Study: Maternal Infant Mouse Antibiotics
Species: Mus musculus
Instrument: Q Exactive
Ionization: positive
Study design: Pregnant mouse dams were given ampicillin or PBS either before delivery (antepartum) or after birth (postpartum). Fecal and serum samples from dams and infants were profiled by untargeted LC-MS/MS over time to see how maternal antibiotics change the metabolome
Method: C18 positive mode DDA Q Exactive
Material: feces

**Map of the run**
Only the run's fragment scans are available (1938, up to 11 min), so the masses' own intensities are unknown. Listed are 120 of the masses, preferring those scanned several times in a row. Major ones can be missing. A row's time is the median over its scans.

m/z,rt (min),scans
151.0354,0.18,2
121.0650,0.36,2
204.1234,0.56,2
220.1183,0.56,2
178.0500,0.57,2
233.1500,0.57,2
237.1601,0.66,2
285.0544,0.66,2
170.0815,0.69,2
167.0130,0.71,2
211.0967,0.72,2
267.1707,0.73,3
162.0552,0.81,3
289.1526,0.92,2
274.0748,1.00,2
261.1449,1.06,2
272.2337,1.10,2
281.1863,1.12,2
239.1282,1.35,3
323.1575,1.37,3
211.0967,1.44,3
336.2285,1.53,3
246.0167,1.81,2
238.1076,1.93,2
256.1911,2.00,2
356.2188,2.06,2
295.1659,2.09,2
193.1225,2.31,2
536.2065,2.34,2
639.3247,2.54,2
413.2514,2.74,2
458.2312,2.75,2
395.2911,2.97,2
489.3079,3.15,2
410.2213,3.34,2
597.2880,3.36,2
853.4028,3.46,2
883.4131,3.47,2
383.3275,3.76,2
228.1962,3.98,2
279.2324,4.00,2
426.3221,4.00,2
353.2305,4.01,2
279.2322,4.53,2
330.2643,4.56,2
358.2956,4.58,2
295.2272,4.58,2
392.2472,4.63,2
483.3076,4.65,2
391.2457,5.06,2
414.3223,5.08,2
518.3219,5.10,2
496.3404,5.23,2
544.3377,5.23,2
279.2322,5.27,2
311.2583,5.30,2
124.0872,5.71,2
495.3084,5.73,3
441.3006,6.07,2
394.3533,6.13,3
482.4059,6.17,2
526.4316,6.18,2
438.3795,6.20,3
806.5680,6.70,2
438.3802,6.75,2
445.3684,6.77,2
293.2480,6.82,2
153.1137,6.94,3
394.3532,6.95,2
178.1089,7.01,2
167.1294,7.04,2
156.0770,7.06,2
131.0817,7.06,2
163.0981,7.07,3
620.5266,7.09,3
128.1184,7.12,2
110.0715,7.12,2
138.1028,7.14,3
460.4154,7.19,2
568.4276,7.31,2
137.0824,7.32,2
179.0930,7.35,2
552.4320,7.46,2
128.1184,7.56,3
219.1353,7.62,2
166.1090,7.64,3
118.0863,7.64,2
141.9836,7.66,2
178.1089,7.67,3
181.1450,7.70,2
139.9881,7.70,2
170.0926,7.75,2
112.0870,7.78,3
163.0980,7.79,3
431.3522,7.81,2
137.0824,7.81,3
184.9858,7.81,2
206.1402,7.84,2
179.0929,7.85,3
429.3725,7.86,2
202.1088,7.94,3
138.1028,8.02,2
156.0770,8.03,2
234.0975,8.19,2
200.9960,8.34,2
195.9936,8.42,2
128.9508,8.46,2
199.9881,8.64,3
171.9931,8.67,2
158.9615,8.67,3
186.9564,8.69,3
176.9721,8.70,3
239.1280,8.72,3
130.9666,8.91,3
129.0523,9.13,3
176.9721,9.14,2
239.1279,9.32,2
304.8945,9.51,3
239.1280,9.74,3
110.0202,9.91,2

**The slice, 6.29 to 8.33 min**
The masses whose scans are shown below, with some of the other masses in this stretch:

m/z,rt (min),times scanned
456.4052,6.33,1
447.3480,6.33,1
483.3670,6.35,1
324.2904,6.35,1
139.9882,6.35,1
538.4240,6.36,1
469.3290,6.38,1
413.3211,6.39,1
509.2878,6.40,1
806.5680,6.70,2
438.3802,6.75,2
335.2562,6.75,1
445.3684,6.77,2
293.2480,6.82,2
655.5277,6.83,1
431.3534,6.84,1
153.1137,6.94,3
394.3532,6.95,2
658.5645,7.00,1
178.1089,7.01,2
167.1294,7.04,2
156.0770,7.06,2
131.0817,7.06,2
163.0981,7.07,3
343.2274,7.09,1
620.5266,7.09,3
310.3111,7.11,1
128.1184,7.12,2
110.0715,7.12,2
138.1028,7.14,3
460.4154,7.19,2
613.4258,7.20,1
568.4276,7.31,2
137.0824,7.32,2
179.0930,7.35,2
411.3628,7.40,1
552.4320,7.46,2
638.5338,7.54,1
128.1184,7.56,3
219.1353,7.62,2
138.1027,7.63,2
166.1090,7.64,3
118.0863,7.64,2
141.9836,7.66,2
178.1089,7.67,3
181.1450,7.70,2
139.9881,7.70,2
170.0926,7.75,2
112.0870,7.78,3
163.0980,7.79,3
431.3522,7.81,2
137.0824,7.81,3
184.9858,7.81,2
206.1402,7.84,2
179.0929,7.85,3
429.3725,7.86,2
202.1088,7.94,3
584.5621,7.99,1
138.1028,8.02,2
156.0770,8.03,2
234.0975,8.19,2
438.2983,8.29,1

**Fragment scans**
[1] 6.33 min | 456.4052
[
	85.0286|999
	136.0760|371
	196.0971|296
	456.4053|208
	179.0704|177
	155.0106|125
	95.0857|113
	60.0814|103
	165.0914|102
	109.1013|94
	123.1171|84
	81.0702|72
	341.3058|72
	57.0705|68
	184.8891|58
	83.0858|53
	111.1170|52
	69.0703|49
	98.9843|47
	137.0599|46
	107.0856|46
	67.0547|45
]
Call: Tentative composition C27H54NO4+. Likely class: Fatty Acyls.
Peak formulas, by exact mass:
  57.0705 = C4H9+
  60.0814 = C3H10N+
  67.0547 = C5H7+
  69.0703 = C5H9+
  81.0702 = C6H9+
  83.0858 = C6H11+
  85.0286 = C4H5O2+
  95.0857 = C7H11+
  107.0856 = C8H11+
  109.1013 = C8H13+
  111.1170 = C8H15+
  123.1171 = C9H15+
  136.0760 = C8H10NO+
  137.0599 = C8H9O2+
  165.0914 = C10H13O2+
  341.3058 = C21H41O3+
  456.4053 = C27H54NO4+ (precursor)

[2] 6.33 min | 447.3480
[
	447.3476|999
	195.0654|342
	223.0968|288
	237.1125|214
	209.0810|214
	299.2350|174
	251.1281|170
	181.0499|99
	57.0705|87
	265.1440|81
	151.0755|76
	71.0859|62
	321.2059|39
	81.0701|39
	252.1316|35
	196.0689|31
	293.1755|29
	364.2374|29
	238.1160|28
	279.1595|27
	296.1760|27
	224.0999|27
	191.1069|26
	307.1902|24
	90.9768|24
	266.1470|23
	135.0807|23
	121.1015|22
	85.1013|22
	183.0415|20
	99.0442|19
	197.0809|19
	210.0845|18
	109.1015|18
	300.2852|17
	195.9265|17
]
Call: Ion formula C28H47O4+; adduct and structure open. A better scan would help confirm this.
Peak formulas, by exact mass:
  57.0705 = C4H9+
  71.0859 = C5H11+
  81.0701 = C6H9+
  85.1013 = C6H13+
  99.0442 = C5H7O2+
  109.1015 = C8H13+
  121.1015 = C9H13+
  135.0807 = C9H11O+
  151.0755 = C9H11O2+
  181.0499 = C9H9O4+
  191.1069 = C12H15O2+
  195.0654 = C10H11O4+
  197.0809 = C10H13O4+
  209.0810 = C11H13O4+
  223.0968 = C12H15O4+
  237.1125 = C13H17O4+
  251.1281 = C14H19O4+
  265.1440 = C15H21O4+
  279.1595 = C16H23O4+
  293.1755 = C17H25O4+
  307.1902 = C18H27O4+
  321.2059 = C19H29O4+
  447.3476 = C28H47O4+ (precursor)

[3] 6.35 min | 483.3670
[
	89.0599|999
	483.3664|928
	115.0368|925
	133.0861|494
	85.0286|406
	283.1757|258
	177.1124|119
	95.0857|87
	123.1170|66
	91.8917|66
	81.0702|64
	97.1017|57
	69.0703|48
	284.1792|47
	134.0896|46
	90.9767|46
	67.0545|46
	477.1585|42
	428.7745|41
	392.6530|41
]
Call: Likely formula C26H52O6 ([M+Na]+, ion C26H52NaO6+).
Peak formulas, by exact mass:
  67.0545 = C5H7+
  69.0703 = C5H9+
  81.0702 = C6H9+
  85.0286 = C4H5O2+
  95.0857 = C7H11+
  97.1017 = C7H13+
  115.0368 = C3H8NaO3+
  123.1170 = C9H15+
  483.3664 = C26H52NaO6+ (precursor)

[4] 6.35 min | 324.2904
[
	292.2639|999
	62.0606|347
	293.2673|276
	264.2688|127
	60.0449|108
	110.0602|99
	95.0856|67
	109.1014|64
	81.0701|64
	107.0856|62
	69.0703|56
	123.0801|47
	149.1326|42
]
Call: Likely formula C20H37NO2 ([M+H]+, ion C20H38NO2+).
Peak formulas, by exact mass:
  60.0449 = C2H6NO+
  62.0606 = C2H8NO+
  69.0703 = C5H9+
  81.0701 = C6H9+
  95.0856 = C7H11+
  107.0856 = C8H11+
  109.1014 = C8H13+
  110.0602 = C6H8NO+
  123.0801 = C8H11O+
  149.1326 = C11H17+
  264.2688 = C18H34N+ (loss of C2H4O2)
  292.2639 = C19H34NO+ (loss of CH4O)

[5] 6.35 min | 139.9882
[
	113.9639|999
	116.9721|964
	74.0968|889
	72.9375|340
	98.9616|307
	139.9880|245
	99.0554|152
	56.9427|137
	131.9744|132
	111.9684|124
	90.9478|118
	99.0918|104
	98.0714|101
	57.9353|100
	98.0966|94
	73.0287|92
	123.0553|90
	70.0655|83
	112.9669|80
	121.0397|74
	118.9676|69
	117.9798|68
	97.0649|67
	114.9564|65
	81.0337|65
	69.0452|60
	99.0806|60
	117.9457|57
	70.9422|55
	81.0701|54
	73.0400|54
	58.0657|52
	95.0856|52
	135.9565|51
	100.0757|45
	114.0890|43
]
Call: Reads as inorganic or metal-containing ion.

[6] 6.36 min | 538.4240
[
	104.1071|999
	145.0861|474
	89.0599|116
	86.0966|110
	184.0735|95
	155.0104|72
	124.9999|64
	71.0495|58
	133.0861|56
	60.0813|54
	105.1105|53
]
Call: Likely formula C28H60NO6P ([M+H]+, ion C28H61NO6P+). Likely class: Glycerophospholipids.
Peak formulas, by exact mass:
  60.0813 = C3H10N+
  71.0495 = C4H7O+
  86.0966 = C5H12N+
  104.1071 = C5H14NO+
  124.9999 = C2H6O4P+
  145.0861 = C7H13O3+
  155.0104 = C3H8O5P+
  184.0735 = C5H15NO4P+

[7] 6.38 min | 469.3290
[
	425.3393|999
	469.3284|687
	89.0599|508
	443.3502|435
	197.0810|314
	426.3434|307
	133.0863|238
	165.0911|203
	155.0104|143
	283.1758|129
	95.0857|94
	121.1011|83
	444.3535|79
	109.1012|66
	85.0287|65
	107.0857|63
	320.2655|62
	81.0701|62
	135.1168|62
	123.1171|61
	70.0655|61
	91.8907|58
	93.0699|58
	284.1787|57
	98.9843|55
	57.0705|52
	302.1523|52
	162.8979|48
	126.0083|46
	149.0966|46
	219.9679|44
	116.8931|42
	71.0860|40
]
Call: Likely formula C28H46O4 ([M+Na]+, ion C28H46NaO4+).
Peak formulas, by exact mass:
  57.0705 = C4H9+
  71.0860 = C5H11+
  81.0701 = C6H9+
  85.0287 = C4H5O2+
  93.0699 = C7H9+
  95.0857 = C7H11+
  107.0857 = C8H11+
  109.1012 = C8H13+
  121.1011 = C9H13+
  123.1171 = C9H15+
  135.1168 = C10H15+
  149.0966 = C10H13O+
  165.0911 = C10H13O2+
  197.0810 = C10H13O4+
  425.3393 = C27H46NaO2+ (loss of CO2)
  469.3284 = C28H46NaO4+ (precursor)

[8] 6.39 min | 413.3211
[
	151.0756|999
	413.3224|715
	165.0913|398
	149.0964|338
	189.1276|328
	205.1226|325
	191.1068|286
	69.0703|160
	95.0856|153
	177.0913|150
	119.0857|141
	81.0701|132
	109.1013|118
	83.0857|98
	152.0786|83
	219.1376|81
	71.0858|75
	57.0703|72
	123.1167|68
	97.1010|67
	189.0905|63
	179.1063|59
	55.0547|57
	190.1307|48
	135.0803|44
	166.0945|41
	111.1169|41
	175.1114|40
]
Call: Small ions: 165.0913 C10H13O2+, 151.0756 C9H11O2+, 149.0964 C10H13O+, 123.1167 C9H15+, 119.0857 C9H11+, 109.1013 C8H13+, 97.1010 C7H13+, 95.0856 C7H11+, 83.0857 C6H11+, 81.0701 C6H9+, 71.0858 C5H11+, 69.0703 C5H9+, 57.0703 C4H9+, 55.0547 C4H7+.

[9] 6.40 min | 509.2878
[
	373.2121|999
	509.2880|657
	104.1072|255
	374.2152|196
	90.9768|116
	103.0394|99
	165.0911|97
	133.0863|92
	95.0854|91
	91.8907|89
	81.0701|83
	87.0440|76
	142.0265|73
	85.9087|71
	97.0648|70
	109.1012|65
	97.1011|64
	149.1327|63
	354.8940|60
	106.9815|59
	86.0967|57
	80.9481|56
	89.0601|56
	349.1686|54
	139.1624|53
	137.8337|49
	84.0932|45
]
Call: Ion formula C29H42NaO6+; adduct and structure open. This ion alone may not settle the call.

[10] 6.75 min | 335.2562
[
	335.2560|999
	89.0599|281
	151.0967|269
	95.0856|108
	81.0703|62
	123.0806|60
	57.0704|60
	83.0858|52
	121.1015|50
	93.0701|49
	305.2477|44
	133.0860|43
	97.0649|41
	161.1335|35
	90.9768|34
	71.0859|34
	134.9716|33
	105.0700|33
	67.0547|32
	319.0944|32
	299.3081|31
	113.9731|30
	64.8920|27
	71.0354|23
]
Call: Ion formula C19H36NaO3+; adduct and structure open. Likely class: Fatty Acyls. This ion alone may not settle the call.
Peak formulas, by exact mass:
  57.0704 = C4H9+
  67.0547 = C5H7+
  71.0859 = C5H11+
  81.0703 = C6H9+
  83.0858 = C6H11+
  93.0701 = C7H9+
  95.0856 = C7H11+
  97.0649 = C6H9O+
  105.0700 = C8H9+
  121.1015 = C9H13+
  123.0806 = C8H11O+
  161.1335 = C12H17+
  335.2560 = C19H36NaO3+ (precursor)

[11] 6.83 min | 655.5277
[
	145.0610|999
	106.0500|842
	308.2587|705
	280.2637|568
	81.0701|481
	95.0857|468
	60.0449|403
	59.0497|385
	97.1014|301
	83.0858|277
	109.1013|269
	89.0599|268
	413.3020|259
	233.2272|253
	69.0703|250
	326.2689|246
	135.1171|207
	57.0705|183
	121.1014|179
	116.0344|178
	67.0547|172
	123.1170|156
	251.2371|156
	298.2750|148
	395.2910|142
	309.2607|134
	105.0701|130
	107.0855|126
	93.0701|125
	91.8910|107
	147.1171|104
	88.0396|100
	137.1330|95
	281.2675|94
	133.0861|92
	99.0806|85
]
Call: Likely formula C37H70N2O7 ([M+H]+, ion C37H71N2O7+).
Peak formulas, by exact mass:
  57.0705 = C4H9+
  59.0497 = C3H7O+
  60.0449 = C2H6NO+
  67.0547 = C5H7+
  69.0703 = C5H9+
  81.0701 = C6H9+
  83.0858 = C6H11+
  88.0396 = C3H6NO2+
  93.0701 = C7H9+
  95.0857 = C7H11+
  97.1014 = C7H13+
  99.0806 = C6H11O+
  105.0701 = C8H9+
  106.0500 = C3H8NO3+
  107.0855 = C8H11+
  109.1013 = C8H13+
  116.0344 = C4H6NO3+
  121.1014 = C9H13+
  123.1170 = C9H15+
  135.1171 = C10H15+
  137.1330 = C10H17+
  145.0610 = C5H9N2O3+
  147.1171 = C11H15+
  233.2272 = C17H29+
  251.2371 = C17H31O+
  280.2637 = C18H34NO+
  298.2750 = C18H36NO2+
  308.2587 = C19H34NO2+
  326.2689 = C19H36NO3+
  395.2910 = C22H39N2O4+
  413.3020 = C22H41N2O5+

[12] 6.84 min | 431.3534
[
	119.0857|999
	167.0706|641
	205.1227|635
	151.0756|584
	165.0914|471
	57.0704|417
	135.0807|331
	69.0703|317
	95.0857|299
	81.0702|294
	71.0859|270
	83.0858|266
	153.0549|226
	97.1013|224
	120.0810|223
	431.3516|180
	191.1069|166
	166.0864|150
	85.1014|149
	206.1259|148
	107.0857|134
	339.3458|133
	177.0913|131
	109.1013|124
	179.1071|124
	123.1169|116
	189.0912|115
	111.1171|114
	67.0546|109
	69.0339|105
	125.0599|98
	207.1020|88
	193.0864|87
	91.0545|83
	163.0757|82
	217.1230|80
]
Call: Small ions: 167.0706 C9H11O3+, 165.0914 C10H13O2+, 153.0549 C8H9O3+, 151.0756 C9H11O2+, 135.0807 C9H11O+, 125.0599 C7H9O2+, 123.1169 C9H15+, 120.0810 C8H10N+, 119.0857 C9H11+, 111.1171 C8H15+, 109.1013 C8H13+, 107.0857 C8H11+, 97.1013 C7H13+, 95.0857 C7H11+, 91.0545 C7H7+, 85.1014 C6H13+, 83.0858 C6H11+, 81.0702 C6H9+, 71.0859 C5H11+, 69.0703 C5H9+, 69.0339 C4H5O+, 67.0546 C5H7+, 57.0704 C4H9+. Candidate ion formulas, none certain: C28H47O3+ 0.48. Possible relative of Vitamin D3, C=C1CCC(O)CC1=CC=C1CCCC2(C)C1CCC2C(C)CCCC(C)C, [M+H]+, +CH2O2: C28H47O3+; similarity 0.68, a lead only.

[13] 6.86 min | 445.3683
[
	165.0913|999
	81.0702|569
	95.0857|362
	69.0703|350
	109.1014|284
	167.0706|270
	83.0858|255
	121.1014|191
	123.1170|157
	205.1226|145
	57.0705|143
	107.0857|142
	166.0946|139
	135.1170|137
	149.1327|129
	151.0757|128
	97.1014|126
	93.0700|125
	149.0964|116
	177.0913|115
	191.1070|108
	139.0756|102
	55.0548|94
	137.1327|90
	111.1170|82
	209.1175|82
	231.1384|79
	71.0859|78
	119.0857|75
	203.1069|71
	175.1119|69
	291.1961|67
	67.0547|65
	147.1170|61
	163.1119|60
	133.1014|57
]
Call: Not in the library, but it fragments like Cholestan-3-One (CC(C)CCCC(C)C1CCC2C3CCC4CC(=O)CCC4(C)C3CCC12C) offset by +58.0055 = +C2H2O2. Formula C29H48O3, [M+H]+. The link is tentative.
Peak formulas, by exact mass:
  55.0548 = C4H7+
  57.0705 = C4H9+
  67.0547 = C5H7+
  69.0703 = C5H9+
  71.0859 = C5H11+
  81.0702 = C6H9+
  83.0858 = C6H11+
  93.0700 = C7H9+
  95.0857 = C7H11+
  97.1014 = C7H13+
  107.0857 = C8H11+
  109.1014 = C8H13+
  111.1170 = C8H15+
  119.0857 = C9H11+
  121.1014 = C9H13+
  123.1170 = C9H15+
  133.1014 = C10H13+
  135.1170 = C10H15+
  137.1327 = C10H17+
  139.0756 = C8H11O2+
  147.1170 = C11H15+
  149.1327 = C11H17+
  151.0757 = C9H11O2+
  165.0913 = C10H13O2+
  177.0913 = C11H13O2+
  191.1070 = C12H15O2+
  203.1069 = C13H15O2+
  205.1226 = C13H17O2+
  231.1384 = C15H19O2+

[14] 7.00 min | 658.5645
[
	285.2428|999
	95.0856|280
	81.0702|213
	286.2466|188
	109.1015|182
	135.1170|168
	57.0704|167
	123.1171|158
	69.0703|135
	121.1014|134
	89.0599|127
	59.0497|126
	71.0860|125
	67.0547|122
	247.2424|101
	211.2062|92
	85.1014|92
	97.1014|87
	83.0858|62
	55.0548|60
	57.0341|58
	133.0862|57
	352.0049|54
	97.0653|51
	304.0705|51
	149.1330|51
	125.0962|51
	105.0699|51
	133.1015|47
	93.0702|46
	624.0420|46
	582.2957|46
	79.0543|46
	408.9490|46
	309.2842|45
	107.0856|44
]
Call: Likely formula C38H72O7 ([M+NH4]+, ion C38H76NO7+). Likely class: Glycerolipids.
Peak formulas, by exact mass:
  55.0548 = C4H7+
  57.0341 = C3H5O+
  57.0704 = C4H9+
  59.0497 = C3H7O+
  67.0547 = C5H7+
  69.0703 = C5H9+
  71.0860 = C5H11+
  79.0543 = C6H7+
  81.0702 = C6H9+
  83.0858 = C6H11+
  85.1014 = C6H13+
  93.0702 = C7H9+
  95.0856 = C7H11+
  97.0653 = C6H9O+
  97.1014 = C7H13+
  105.0699 = C8H9+
  107.0856 = C8H11+
  109.1015 = C8H13+
  121.1014 = C9H13+
  123.1171 = C9H15+
  125.0962 = C8H13O+
  133.1015 = C10H13+
  135.1170 = C10H15+
  149.1330 = C11H17+
  211.2062 = C14H27O+
  247.2424 = C18H31+
  285.2428 = C17H33O3+

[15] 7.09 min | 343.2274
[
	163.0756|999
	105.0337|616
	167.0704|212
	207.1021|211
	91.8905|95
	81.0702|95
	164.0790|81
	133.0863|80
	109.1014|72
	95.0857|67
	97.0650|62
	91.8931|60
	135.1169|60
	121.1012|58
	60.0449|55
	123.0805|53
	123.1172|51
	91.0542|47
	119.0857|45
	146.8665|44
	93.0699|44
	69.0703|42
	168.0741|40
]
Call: Ion formula C22H31O3+; adduct and structure open.
Peak formulas, by exact mass:
  69.0703 = C5H9+
  81.0702 = C6H9+
  91.0542 = C7H7+
  93.0699 = C7H9+
  95.0857 = C7H11+
  97.0650 = C6H9O+
  105.0337 = C7H5O+
  109.1014 = C8H13+
  119.0857 = C9H11+
  121.1012 = C9H13+
  123.0805 = C8H11O+
  123.1172 = C9H15+
  135.1169 = C10H15+
  163.0756 = C10H11O2+
  167.0704 = C9H11O3+
  207.1021 = C12H15O3+

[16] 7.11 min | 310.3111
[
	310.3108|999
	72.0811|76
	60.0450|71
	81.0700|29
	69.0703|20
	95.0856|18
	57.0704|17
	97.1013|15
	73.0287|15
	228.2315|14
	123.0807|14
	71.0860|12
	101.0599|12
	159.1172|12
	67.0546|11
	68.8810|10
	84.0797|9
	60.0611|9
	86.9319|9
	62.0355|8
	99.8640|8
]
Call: Ion formula C20H40NO+; adduct and structure open.
Peak formulas, by exact mass:
  57.0704 = C4H9+
  60.0450 = C2H6NO+
  67.0546 = C5H7+
  69.0703 = C5H9+
  71.0860 = C5H11+
  72.0811 = C4H10N+
  81.0700 = C6H9+
  95.0856 = C7H11+
  97.1013 = C7H13+
  123.0807 = C8H11O+
  310.3108 = C20H40NO+ (precursor)

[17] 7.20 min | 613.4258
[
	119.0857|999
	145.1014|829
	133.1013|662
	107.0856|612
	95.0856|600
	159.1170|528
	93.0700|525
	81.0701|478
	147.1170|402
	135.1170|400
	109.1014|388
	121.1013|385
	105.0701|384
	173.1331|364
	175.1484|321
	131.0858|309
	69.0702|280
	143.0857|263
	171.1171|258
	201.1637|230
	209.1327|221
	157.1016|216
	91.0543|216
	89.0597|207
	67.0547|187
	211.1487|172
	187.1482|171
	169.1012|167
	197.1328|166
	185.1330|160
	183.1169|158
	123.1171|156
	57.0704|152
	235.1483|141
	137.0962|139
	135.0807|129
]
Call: Tentative composition C41H57O4+.
Peak formulas, by exact mass:
  57.0704 = C4H9+
  67.0547 = C5H7+
  69.0702 = C5H9+
  81.0701 = C6H9+
  91.0543 = C7H7+
  93.0700 = C7H9+
  95.0856 = C7H11+
  105.0701 = C8H9+
  107.0856 = C8H11+
  109.1014 = C8H13+
  119.0857 = C9H11+
  121.1013 = C9H13+
  123.1171 = C9H15+
  131.0858 = C10H11+
  133.1013 = C10H13+
  135.0807 = C9H11O+
  135.1170 = C10H15+
  137.0962 = C9H13O+
  143.0857 = C11H11+
  145.1014 = C11H13+
  147.1170 = C11H15+
  157.1016 = C12H13+
  159.1170 = C12H15+
  169.1012 = C13H13+
  171.1171 = C13H15+
  173.1331 = C13H17+
  175.1484 = C13H19+
  183.1169 = C14H15+
  185.1330 = C14H17+
  187.1482 = C14H19+
  197.1328 = C15H17+
  201.1637 = C15H21+
  209.1327 = C16H17+
  211.1487 = C16H19+
  235.1483 = C18H19+

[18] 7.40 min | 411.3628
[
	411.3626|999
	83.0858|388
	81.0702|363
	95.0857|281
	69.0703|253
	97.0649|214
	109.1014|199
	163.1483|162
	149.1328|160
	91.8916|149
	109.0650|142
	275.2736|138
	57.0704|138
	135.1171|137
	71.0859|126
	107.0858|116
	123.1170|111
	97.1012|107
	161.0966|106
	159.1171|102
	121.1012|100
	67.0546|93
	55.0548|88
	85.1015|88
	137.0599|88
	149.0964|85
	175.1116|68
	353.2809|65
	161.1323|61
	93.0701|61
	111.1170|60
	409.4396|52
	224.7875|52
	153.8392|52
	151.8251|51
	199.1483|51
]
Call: Ion formula C29H47O+; adduct and structure open.
Ranked candidates for C29H46O [M+H]+:
  CCC(CCC(C)C1CCC2C3CC=C4CC(=O)C=CC4(C)C3CCC12C)C(C)C: 0.15
  Stigmasta-3,5-dien-7-one, CCC(CCC(C)C1CCC2C3C(=O)C=C4C=CCCC4(C)C3CCC12C)C(C)C: 0.11
  not listed: 0.74
Peak formulas, by exact mass:
  55.0548 = C4H7+
  57.0704 = C4H9+
  67.0546 = C5H7+
  69.0703 = C5H9+
  71.0859 = C5H11+
  81.0702 = C6H9+
  83.0858 = C6H11+
  85.1015 = C6H13+
  93.0701 = C7H9+
  95.0857 = C7H11+
  97.0649 = C6H9O+
  97.1012 = C7H13+
  107.0858 = C8H11+
  109.0650 = C7H9O+
  109.1014 = C8H13+
  111.1170 = C8H15+
  121.1012 = C9H13+
  123.1170 = C9H15+
  135.1171 = C10H15+
  149.0964 = C10H13O+
  149.1328 = C11H17+
  159.1171 = C12H15+
  161.0966 = C11H13O+
  161.1323 = C12H17+
  163.1483 = C12H19+
  175.1116 = C12H15O+
  199.1483 = C15H19+
  275.2736 = C20H35+
  411.3626 = C29H47O+ (precursor)

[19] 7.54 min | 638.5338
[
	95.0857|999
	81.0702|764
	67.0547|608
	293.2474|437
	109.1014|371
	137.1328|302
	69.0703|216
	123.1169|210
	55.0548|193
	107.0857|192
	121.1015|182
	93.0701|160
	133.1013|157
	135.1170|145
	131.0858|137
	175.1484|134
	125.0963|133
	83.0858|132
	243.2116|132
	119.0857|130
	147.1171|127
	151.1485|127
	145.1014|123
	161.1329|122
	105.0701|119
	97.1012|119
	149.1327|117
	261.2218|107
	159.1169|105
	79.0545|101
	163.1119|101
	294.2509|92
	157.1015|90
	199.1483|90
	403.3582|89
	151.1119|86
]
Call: Ion formula C36H73NNaO6+; adduct and structure open. This ion alone may not settle the call.
Peak formulas, by exact mass:
  55.0548 = C4H7+
  67.0547 = C5H7+
  69.0703 = C5H9+
  79.0545 = C6H7+
  81.0702 = C6H9+
  83.0858 = C6H11+
  93.0701 = C7H9+
  95.0857 = C7H11+
  97.1012 = C7H13+
  105.0701 = C8H9+
  107.0857 = C8H11+
  109.1014 = C8H13+
  119.0857 = C9H11+
  121.1015 = C9H13+
  123.1169 = C9H15+
  125.0963 = C8H13O+
  131.0858 = C10H11+
  133.1013 = C10H13+
  135.1170 = C10H15+
  137.1328 = C10H17+
  145.1014 = C11H13+
  147.1171 = C11H15+
  149.1327 = C11H17+
  151.1119 = C10H15O+
  151.1485 = C11H19+
  157.1015 = C12H13+
  159.1169 = C12H15+
  161.1329 = C12H17+
  163.1119 = C11H15O+
  175.1484 = C13H19+
  199.1483 = C15H19+
  243.2116 = C18H27+
  261.2218 = C18H29O+
  293.2474 = C19H33O2+

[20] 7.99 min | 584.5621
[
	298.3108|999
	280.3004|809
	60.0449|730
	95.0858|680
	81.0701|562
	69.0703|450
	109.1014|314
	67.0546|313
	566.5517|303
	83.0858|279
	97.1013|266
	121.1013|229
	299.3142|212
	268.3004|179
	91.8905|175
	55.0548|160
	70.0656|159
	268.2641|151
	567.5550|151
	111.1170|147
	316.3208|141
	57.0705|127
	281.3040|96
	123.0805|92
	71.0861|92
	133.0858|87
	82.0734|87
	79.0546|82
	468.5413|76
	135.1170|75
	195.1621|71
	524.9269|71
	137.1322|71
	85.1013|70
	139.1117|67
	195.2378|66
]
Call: Likely formula C36H73NO4 ([M+H]+, ion C36H74NO4+). Likely class: Sphingolipids.
Peak formulas, by exact mass:
  55.0548 = C4H7+
  57.0705 = C4H9+
  60.0449 = C2H6NO+
  67.0546 = C5H7+
  69.0703 = C5H9+
  70.0656 = C4H8N+
  71.0861 = C5H11+
  79.0546 = C6H7+
  81.0701 = C6H9+
  83.0858 = C6H11+
  85.1013 = C6H13+
  95.0858 = C7H11+
  97.1013 = C7H13+
  109.1014 = C8H13+
  111.1170 = C8H15+
  121.1013 = C9H13+
  123.0805 = C8H11O+
  135.1170 = C10H15+
  137.1322 = C10H17+
  139.1117 = C9H15O+
  268.2641 = C17H34NO+
  268.3004 = C18H38N+
  280.3004 = C19H38N+
  298.3108 = C19H40NO+
  316.3208 = C19H42NO2+
  566.5517 = C36H72NO3+ (loss of H2O)

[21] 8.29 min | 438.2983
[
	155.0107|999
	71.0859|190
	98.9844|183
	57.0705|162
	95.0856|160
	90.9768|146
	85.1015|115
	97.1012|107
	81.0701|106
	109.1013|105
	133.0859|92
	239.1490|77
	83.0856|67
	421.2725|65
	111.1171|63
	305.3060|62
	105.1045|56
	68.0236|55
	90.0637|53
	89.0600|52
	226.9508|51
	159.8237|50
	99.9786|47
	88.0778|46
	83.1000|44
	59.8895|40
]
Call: Ion formula C21H45NO6P+; adduct and structure open.
Ranked candidates for C21H41O6P [M+NH4]+:
  CPA(18:0/0:0), CCCCCCCCCCCCCCCCCC(=O)OCC1COP(=O)(O)O1: 0.45
  CCCCCCCC=CCCCCCCCCC1OCC(COP(=O)(O)O)O1: 0.03
  not listed: 0.52
Peak formulas, by exact mass:
  57.0705 = C4H9+
  71.0859 = C5H11+
  81.0701 = C6H9+
  83.0856 = C6H11+
  85.1015 = C6H13+
  95.0856 = C7H11+
  97.1012 = C7H13+
  98.9844 = H4O4P+
  109.1013 = C8H13+
  111.1171 = C8H15+
  155.0107 = C3H8O5P+
  421.2725 = C21H42O6P+ (loss of NH3)

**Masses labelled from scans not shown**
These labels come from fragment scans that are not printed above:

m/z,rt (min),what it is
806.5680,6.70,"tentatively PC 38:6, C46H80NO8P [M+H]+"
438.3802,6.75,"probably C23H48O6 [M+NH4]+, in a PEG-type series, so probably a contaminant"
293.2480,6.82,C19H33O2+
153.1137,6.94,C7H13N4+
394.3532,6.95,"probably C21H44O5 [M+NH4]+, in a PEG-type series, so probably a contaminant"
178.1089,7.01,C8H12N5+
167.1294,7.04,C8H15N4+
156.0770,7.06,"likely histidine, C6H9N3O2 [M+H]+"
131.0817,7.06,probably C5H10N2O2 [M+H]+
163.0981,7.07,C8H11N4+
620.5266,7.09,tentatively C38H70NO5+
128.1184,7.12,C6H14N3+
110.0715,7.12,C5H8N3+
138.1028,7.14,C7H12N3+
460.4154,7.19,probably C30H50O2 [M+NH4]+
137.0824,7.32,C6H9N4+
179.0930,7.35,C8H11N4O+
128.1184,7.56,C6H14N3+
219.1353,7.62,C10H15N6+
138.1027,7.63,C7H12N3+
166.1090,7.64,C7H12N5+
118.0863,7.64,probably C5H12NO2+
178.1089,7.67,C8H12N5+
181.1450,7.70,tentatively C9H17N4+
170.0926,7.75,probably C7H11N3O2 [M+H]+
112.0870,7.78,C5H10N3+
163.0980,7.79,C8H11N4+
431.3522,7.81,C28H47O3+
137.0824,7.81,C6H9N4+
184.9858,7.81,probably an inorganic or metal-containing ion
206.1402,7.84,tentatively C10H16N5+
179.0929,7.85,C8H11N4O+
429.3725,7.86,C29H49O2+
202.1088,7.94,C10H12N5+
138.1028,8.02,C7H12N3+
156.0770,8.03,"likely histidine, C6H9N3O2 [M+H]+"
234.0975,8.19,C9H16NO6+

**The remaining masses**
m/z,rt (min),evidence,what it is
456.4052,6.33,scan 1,tentatively C27H54NO4+
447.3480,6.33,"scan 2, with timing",probably [M+H]+ of the molecule that gives 469.3290 (C28H46O4)
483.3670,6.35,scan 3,probably C26H52O6 [M+Na]+
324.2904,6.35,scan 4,probably C20H37NO2 [M+H]+
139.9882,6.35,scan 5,probably an inorganic or metal-containing ion
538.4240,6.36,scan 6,probably C28H60NO6P [M+H]+
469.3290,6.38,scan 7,probably C28H46O4 [M+Na]+
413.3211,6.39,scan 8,no label
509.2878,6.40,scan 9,probably C29H42NaO6+
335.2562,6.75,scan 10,probably C19H36NaO3+
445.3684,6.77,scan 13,probably C29H48O3 [M+H]+
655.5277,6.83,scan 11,probably C37H70N2O7 [M+H]+
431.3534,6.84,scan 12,no label
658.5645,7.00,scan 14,probably C38H72O7 [M+NH4]+
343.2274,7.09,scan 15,C22H31O3+
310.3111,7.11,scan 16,C20H40NO+
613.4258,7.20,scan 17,tentatively C41H57O4+
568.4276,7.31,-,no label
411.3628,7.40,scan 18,C29H47O+
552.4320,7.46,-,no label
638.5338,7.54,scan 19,probably C36H73NNaO6+
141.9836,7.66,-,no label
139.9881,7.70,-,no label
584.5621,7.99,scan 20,probably C36H73NO4 [M+H]+
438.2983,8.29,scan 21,C21H45NO6P+

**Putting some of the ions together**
- At 6.38 min, 2 masses probably come from one molecule, C28H46O4: 469.3290 [M+Na]+ and 447.3480 [M+H]+.